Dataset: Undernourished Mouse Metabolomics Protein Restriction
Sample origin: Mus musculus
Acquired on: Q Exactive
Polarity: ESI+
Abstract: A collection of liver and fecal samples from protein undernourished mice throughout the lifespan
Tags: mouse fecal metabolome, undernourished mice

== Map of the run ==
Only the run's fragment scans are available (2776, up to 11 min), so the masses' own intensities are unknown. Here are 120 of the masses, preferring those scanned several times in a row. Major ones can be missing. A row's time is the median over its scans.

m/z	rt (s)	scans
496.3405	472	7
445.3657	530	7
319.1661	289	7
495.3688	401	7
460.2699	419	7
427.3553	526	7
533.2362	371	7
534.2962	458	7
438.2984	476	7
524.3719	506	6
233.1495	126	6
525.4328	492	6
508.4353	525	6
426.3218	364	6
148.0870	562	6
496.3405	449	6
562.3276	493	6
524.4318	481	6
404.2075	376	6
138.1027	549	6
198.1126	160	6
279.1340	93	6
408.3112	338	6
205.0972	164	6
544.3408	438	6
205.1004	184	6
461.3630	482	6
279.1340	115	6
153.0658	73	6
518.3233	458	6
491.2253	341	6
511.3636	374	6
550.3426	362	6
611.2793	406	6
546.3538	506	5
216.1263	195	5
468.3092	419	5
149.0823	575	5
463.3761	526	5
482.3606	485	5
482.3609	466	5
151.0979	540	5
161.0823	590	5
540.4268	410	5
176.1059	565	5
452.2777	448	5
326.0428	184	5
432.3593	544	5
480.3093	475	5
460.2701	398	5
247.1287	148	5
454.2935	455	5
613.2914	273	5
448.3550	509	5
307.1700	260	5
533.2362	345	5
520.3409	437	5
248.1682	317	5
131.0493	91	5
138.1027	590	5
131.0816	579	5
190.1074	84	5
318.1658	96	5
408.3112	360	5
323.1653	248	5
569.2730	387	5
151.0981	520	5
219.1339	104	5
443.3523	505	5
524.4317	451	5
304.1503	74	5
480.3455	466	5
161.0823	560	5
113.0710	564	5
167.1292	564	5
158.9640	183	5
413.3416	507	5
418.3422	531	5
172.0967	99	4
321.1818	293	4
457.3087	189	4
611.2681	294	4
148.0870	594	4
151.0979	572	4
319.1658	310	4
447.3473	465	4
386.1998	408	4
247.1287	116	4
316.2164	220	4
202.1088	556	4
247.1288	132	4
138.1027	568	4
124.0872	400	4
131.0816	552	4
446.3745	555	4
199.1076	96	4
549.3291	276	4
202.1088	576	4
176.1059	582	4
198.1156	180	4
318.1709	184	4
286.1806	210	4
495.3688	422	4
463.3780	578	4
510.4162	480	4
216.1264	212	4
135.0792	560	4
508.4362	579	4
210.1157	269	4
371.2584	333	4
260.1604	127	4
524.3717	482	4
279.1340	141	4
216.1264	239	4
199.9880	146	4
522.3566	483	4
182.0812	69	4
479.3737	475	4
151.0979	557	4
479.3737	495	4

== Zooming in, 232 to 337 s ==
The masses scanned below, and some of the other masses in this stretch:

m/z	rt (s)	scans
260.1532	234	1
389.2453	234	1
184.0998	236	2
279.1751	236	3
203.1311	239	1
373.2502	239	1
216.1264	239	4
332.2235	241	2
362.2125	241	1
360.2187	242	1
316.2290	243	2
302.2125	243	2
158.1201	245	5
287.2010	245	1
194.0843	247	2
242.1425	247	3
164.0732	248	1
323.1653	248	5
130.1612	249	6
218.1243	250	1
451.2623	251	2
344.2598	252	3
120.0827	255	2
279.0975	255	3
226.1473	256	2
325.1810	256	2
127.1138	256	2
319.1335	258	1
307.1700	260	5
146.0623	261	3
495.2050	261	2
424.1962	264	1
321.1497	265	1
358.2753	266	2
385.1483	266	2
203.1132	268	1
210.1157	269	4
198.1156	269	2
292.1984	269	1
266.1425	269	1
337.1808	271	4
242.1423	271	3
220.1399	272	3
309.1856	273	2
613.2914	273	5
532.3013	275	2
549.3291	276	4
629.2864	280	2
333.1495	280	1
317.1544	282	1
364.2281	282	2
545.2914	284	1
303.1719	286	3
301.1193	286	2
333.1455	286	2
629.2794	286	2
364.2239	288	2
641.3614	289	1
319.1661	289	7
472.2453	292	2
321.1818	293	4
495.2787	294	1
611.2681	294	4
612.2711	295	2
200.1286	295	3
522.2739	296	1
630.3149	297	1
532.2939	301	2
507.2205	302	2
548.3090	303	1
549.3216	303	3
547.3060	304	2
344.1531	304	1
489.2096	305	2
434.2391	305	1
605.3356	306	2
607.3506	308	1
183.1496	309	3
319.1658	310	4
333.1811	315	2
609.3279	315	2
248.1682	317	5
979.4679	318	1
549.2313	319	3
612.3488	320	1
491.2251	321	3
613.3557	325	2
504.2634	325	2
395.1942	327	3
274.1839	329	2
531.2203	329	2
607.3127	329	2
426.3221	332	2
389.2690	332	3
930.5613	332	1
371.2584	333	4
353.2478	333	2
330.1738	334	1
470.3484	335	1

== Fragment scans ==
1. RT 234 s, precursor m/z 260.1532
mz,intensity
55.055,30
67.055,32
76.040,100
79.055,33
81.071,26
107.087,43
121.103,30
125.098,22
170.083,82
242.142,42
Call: Losses from the precursor: H2O to 242.142. Formula: undetermined. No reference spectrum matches.

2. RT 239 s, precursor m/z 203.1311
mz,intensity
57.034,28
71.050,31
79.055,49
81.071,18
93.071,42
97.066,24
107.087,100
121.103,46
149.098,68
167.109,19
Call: Losses from the precursor: 2 H2O to 167.109, 3 H2O to 149.098. Formula: undetermined. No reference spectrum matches.

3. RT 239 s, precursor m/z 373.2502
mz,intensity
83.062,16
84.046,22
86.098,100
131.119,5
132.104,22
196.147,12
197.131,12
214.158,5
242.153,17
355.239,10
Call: Ion formula probably C22H33N2O3+.

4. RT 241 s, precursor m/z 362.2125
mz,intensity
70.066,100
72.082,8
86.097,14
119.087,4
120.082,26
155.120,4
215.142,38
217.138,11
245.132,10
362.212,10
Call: Ion formula probably C16H32N3O4S+. A better scan would help confirm this. Estimated probability 0.70.
Peaks: 70.066: C4H8N+; 72.082: C4H10N+; 86.097: C5H12N+; 215.142: C13H17N3+•; 245.132: C11H21N2O2S+; 362.212: C16H32N3O4S+ precursor

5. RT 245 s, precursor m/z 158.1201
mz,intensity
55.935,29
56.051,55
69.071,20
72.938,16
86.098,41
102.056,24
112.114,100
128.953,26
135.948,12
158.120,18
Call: Losses from the precursor: CH2O2 to 112.114, C4H8 to 102.056. Formula: undetermined. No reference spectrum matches.

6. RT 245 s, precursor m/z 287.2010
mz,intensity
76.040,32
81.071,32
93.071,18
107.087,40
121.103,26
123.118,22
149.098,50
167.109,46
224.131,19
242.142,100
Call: Ion formula probably C19H27O2+. The call may need more than this one scan. Some main peaks are unassigned, so the spectrum may be mixed.

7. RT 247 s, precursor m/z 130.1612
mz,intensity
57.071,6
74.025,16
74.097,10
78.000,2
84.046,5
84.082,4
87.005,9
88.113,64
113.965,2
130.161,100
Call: Losses from the precursor: C3H6 to 88.113, C4H8 to 74.097. Formula: undetermined. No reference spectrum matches.

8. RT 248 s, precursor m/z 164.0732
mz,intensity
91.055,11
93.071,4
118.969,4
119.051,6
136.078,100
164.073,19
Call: Ion formula probably C6H14NO2S+. Another ion of the same compound would help confirm this.

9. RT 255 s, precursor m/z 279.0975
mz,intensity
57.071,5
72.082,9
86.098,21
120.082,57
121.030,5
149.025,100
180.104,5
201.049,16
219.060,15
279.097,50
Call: Ion formula probably C13H15N2O5+. The call may need more than this one scan.

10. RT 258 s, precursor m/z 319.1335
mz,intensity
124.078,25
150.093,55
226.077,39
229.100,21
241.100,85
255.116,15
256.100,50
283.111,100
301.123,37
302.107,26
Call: Ion formula probably C13H23N2O5S+. Estimated probability 0.64.
Peaks: 226.077: C10H14N2O2S+•; 229.100: C10H17N2O2S+ (loss of C3H6O3); 241.100: C11H17N2O2S+ (loss of C2H6O3); 255.116: C12H19N2O2S+ (loss of CH2O2 + H2O); 256.100: C12H18NO3S+ (loss of CH5NO2); 283.111: C13H19N2O3S+ (loss of 2 H2O); 301.123: C13H21N2O4S+ (loss of H2O)

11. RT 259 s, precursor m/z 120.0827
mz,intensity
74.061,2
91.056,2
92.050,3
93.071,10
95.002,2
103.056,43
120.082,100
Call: Losses from the precursor: NH3 to 103.056, HCN to 93.071. Formula: undetermined. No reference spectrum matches.

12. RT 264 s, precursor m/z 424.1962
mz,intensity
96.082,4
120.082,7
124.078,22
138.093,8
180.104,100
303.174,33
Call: Ion formula probably C21H30NO8+. A better scan would help confirm this. Some main peaks are unassigned, so the spectrum may be mixed.

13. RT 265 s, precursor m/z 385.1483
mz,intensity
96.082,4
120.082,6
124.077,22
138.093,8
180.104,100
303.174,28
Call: Ion formula probably C16H26NaO9+. Another ion of the same compound would help confirm this. Some main peaks are unassigned, so the spectrum may be mixed.

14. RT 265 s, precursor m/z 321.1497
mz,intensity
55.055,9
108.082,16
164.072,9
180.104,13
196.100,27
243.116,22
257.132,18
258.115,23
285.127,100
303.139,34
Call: Losses from the precursor: H2O to 303.139, 2 H2O to 285.127. Ranked ion formulas (unconfirmed): C13H25N2O5S+, score 0.12. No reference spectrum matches.

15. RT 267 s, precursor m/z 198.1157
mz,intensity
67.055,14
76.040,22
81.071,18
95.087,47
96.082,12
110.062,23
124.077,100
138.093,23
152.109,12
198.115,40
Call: Losses from the precursor: CH2O2 to 152.109, C2H4O2 to 138.093. Formula: undetermined. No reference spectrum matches.

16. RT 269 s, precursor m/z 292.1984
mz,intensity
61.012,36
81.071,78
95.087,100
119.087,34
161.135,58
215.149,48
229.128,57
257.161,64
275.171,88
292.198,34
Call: Losses from the precursor: NH3 to 275.171, H2O + NH3 to 257.161. Formula: undetermined. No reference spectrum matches.

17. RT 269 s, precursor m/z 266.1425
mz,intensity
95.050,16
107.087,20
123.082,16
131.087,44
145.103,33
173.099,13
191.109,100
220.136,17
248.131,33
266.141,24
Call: Ion formula probably C11H24NO4S+. Another ion of the same compound would help confirm this.

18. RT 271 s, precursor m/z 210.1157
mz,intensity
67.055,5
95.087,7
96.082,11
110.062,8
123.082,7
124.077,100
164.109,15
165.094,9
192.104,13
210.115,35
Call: Losses from the precursor: H2O to 192.104, CH2O2 to 164.109. Formula: undetermined. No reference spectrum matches.

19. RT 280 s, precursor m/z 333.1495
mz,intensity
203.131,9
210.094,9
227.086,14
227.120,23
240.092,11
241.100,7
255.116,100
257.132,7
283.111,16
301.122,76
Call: Ion formula probably C22H21O3+. Estimated probability 0.60.
Peaks: 227.086: C18H11+; 241.100: C19H13+ (loss of C3H8O3); 255.116: C20H15+ (loss of C2H6O3); 257.132: C20H17+ (loss of C2H4O3); 283.111: C21H15O+; 301.122: C21H17O2+ (loss of CH4O)

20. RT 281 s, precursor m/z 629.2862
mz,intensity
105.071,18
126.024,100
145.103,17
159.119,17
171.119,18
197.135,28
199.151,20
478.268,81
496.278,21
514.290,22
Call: Formula: undetermined. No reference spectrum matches.

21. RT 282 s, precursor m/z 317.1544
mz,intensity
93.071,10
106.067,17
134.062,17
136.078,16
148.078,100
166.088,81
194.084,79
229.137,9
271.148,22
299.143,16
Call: Losses from the precursor: H2O to 299.143, CH2O2 to 271.148. Formula: undetermined. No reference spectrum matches.

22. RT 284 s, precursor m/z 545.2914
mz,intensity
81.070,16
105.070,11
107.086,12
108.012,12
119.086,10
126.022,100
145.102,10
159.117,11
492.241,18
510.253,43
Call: Losses from the precursor: H2O + NH3 to 510.253. Fragments with one fitting formula: 159.117 C12H15+, 145.102 C11H13+, 119.086 C9H11+, 107.086 C8H11+, 105.070 C8H9+, 81.070 C6H9+. Formula: undetermined. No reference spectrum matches.

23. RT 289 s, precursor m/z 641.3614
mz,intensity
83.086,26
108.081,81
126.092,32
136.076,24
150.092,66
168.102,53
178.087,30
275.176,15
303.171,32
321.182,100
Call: Possibly a dimer of the ion at 321.182. Fragments with one fitting formula: 150.092 C9H12NO+, 136.076 C8H10NO+, 126.092 C7H12NO+, 108.081 C7H10N+, 83.086 C6H11+. Commonly read as 136.076 (tyrosine immonium), though other structures fit. Formula: undetermined. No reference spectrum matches.

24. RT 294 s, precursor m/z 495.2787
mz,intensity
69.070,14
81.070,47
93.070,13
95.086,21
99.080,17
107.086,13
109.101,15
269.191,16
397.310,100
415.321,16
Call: Losses from the precursor: SO3 to 415.321. Ranked ion formulas (unconfirmed): C27H43O6S+, score 0.64. Assuming C27H43O6S+: assigned ions: 415.321 C27H43O3+, 397.310 C27H41O2+, 269.191 C19H25O+, 109.101 C8H13+, 107.086 C8H11+, 99.080 C6H11O+, 95.086 C7H11+, 93.070 C7H9+, 81.070 C6H9+, 69.070 C5H9+. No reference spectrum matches.

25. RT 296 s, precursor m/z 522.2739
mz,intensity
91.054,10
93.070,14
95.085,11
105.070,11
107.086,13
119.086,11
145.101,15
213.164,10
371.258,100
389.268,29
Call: Ion C24H44NO9S+, likely [M+NH4]+ of C24H40O9S; structure open.

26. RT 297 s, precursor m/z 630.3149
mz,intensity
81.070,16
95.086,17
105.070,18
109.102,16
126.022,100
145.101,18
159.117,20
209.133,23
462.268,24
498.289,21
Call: Fragments with one fitting formula: 159.117 C12H15+, 145.101 C11H13+, 109.102 C8H13+, 105.070 C8H9+, 95.086 C7H11+, 81.070 C6H9+. Formula: undetermined. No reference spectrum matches.

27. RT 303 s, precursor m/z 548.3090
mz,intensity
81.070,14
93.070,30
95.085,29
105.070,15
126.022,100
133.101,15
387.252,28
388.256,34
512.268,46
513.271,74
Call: Ion formula probably C27H42N5O7+. The call may need more than this one scan. Estimated probability 0.61.
Peaks: 81.070: C6H9+; 93.070: C7H9+; 95.085: C7H11+; 105.070: C8H9+; 133.101: C10H13+; 387.252: C24H35O4+; 388.256: C17H34N5O5+; 513.271: C27H37N4O6+ (loss of H2O + NH3)

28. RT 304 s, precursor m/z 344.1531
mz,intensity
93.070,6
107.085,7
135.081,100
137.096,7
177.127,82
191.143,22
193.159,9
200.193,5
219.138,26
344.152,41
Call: Ranked ion formulas (unconfirmed): C16H26NO5S+, score 0.81. If right, neutral C16H25NO5S, [M+H]+. Assuming C16H26NO5S+: peaks explained: 219.138 C14H19O2+, 193.159 C13H21O+, 191.143 C13H19O+, 177.127 C12H17O+, 137.096 C9H13O+, 135.081 C9H11O+, 107.085 C8H11+, 93.070 C7H9+. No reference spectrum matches.

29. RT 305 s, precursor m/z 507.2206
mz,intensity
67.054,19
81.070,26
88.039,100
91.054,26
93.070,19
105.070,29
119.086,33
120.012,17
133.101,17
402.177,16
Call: Fragments with one fitting formula: 133.101 C10H13+, 119.086 C9H11+, 105.070 C8H9+, 93.070 C7H9+, 91.054 C7H7+, 88.039 C3H6NO2+, 81.070 C6H9+, 67.054 C5H7+. Commonly read as 91.054 (benzyl or tropylium), though other structures fit. Formula: undetermined. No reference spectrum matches.

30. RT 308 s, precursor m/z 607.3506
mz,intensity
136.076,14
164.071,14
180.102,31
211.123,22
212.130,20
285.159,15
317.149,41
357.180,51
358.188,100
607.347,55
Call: Fragments with one fitting formula: 136.076 C8H10NO+. Formula: undetermined. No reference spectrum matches.

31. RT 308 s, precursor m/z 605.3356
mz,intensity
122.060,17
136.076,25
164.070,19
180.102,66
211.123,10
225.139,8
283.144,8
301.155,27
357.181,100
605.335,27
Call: Fragments with one fitting formula: 136.076 C8H10NO+, 122.060 C7H8NO+. Commonly read as 136.076 (tyrosine immonium), though other structures fit. Formula: undetermined. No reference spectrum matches.

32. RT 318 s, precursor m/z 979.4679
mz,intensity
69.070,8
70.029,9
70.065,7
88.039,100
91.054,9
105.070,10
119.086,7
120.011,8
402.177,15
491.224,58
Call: Fragments with one fitting formula: 119.086 C9H11+, 105.070 C8H9+, 91.054 C7H7+, 88.039 C3H6NO2+, 70.065 C4H8N+, 70.029 C3H4NO+, 69.070 C5H9+. Formula: undetermined. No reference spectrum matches.

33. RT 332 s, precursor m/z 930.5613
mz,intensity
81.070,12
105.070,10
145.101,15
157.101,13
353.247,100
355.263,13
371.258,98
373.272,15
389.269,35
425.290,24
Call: Fragments with one fitting formula: 157.101 C12H13+, 145.101 C11H13+, 105.070 C8H9+, 81.070 C6H9+. Formula: undetermined. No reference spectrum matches.

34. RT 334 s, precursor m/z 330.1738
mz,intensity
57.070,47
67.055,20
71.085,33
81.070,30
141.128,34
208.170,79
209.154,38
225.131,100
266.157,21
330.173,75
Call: Ion formula probably C16H28NO4S+. A better scan would help confirm this. Estimated probability 0.80.
Peaks: 57.070: C4H9+; 67.055: C5H7+; 71.085: C5H11+; 81.070: C6H9+; 141.128: C9H17O+; 208.170: C13H22NO+; 209.154: C13H21O2+; 225.131: C13H21OS+; 266.157: C15H24NOS+ (loss of CH2O2 + H2O); 330.173: C16H28NO4S+ precursor

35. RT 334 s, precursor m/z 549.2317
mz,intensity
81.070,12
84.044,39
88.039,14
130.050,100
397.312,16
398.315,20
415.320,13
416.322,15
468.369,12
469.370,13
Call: Fragments with one fitting formula: 130.050 C5H8NO3+, 88.039 C3H6NO2+, 84.044 C4H6NO+, 81.070 C6H9+. Commonly read as 84.044 (glutamate or glutamine fragment), though other structures fit. Formula: undetermined. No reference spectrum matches.

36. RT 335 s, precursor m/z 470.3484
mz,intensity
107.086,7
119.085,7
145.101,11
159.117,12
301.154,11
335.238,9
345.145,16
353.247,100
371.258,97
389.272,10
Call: Ion C26H48NO6+, likely [M+NH4]+ of C26H44O6; structure open. Estimated probability 0.70.
Peaks: 107.086: C8H11+; 119.085: C9H11+; 145.101: C11H13+; 159.117: C12H15+; 353.247: C24H33O2+; 371.258: C24H35O3+

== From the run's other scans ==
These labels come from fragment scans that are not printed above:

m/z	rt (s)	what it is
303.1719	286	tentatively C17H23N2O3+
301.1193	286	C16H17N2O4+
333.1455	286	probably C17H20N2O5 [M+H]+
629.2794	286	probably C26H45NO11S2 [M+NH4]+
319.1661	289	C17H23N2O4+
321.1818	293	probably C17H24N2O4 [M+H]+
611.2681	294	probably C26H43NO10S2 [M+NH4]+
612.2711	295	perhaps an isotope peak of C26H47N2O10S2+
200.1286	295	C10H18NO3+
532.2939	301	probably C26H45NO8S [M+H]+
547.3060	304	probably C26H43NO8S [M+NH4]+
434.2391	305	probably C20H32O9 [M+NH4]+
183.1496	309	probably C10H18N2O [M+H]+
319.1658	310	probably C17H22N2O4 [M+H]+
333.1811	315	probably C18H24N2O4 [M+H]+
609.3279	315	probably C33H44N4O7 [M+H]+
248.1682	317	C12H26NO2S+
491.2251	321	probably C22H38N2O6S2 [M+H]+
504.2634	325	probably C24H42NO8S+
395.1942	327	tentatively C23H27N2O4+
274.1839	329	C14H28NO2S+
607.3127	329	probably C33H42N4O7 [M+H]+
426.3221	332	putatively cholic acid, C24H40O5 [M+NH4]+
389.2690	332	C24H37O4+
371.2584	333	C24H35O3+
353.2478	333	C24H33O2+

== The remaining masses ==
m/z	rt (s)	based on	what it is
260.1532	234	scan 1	unassigned
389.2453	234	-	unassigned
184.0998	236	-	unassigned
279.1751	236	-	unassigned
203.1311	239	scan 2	unassigned
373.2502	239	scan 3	tentatively C22H33N2O3+
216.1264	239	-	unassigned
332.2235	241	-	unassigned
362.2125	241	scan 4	tentatively C16H32N3O4S+
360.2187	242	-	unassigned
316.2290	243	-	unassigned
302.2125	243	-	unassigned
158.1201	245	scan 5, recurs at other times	unassigned (perhaps background, or a peak's tail)
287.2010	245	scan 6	tentatively C19H27O2+ (the spectrum may be mixed)
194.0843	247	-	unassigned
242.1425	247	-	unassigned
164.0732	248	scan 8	tentatively C6H14NO2S+
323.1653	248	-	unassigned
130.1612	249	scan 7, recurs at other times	unassigned (perhaps background, or a peak's tail)
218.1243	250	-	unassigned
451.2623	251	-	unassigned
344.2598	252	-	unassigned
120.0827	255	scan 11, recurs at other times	unassigned (perhaps background, or a peak's tail)
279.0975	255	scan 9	tentatively C13H15N2O5+
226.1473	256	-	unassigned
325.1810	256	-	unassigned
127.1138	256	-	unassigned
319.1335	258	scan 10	tentatively C13H23N2O5S+
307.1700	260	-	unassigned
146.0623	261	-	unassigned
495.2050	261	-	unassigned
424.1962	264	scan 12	tentatively C21H30NO8+ (the spectrum may be mixed)
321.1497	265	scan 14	unassigned
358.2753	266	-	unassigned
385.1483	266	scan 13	tentatively C16H26NaO9+ (the spectrum may be mixed)
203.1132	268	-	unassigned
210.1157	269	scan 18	unassigned
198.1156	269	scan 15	unassigned
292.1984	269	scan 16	unassigned
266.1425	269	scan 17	tentatively C11H24NO4S+
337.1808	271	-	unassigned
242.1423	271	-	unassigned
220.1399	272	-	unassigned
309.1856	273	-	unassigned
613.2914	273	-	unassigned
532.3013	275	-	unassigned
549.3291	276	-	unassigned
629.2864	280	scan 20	unassigned
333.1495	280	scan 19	tentatively C22H21O3+
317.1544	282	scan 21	unassigned
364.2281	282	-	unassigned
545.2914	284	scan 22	unassigned
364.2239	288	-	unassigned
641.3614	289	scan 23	unassigned
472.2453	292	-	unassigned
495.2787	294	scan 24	unassigned
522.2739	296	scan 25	probably C24H40O9S [M+NH4]+
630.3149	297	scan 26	unassigned
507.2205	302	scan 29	unassigned
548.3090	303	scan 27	tentatively C27H42N5O7+
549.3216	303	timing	probably [M+NH4]+ of the molecule that gives 532.2939 (C26H45NO8S)
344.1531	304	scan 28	unassigned
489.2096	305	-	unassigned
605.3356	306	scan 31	unassigned
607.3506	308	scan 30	unassigned
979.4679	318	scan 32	unassigned
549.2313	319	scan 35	unassigned
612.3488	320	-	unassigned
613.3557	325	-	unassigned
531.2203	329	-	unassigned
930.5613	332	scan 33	unassigned
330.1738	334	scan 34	tentatively C16H28NO4S+
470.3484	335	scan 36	probably C26H44O6 [M+NH4]+

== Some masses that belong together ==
- At 301 s, 2 masses probably come from one molecule, C26H45NO8S: 532.2939 [M+H]+ and 549.3216 [M+NH4]+.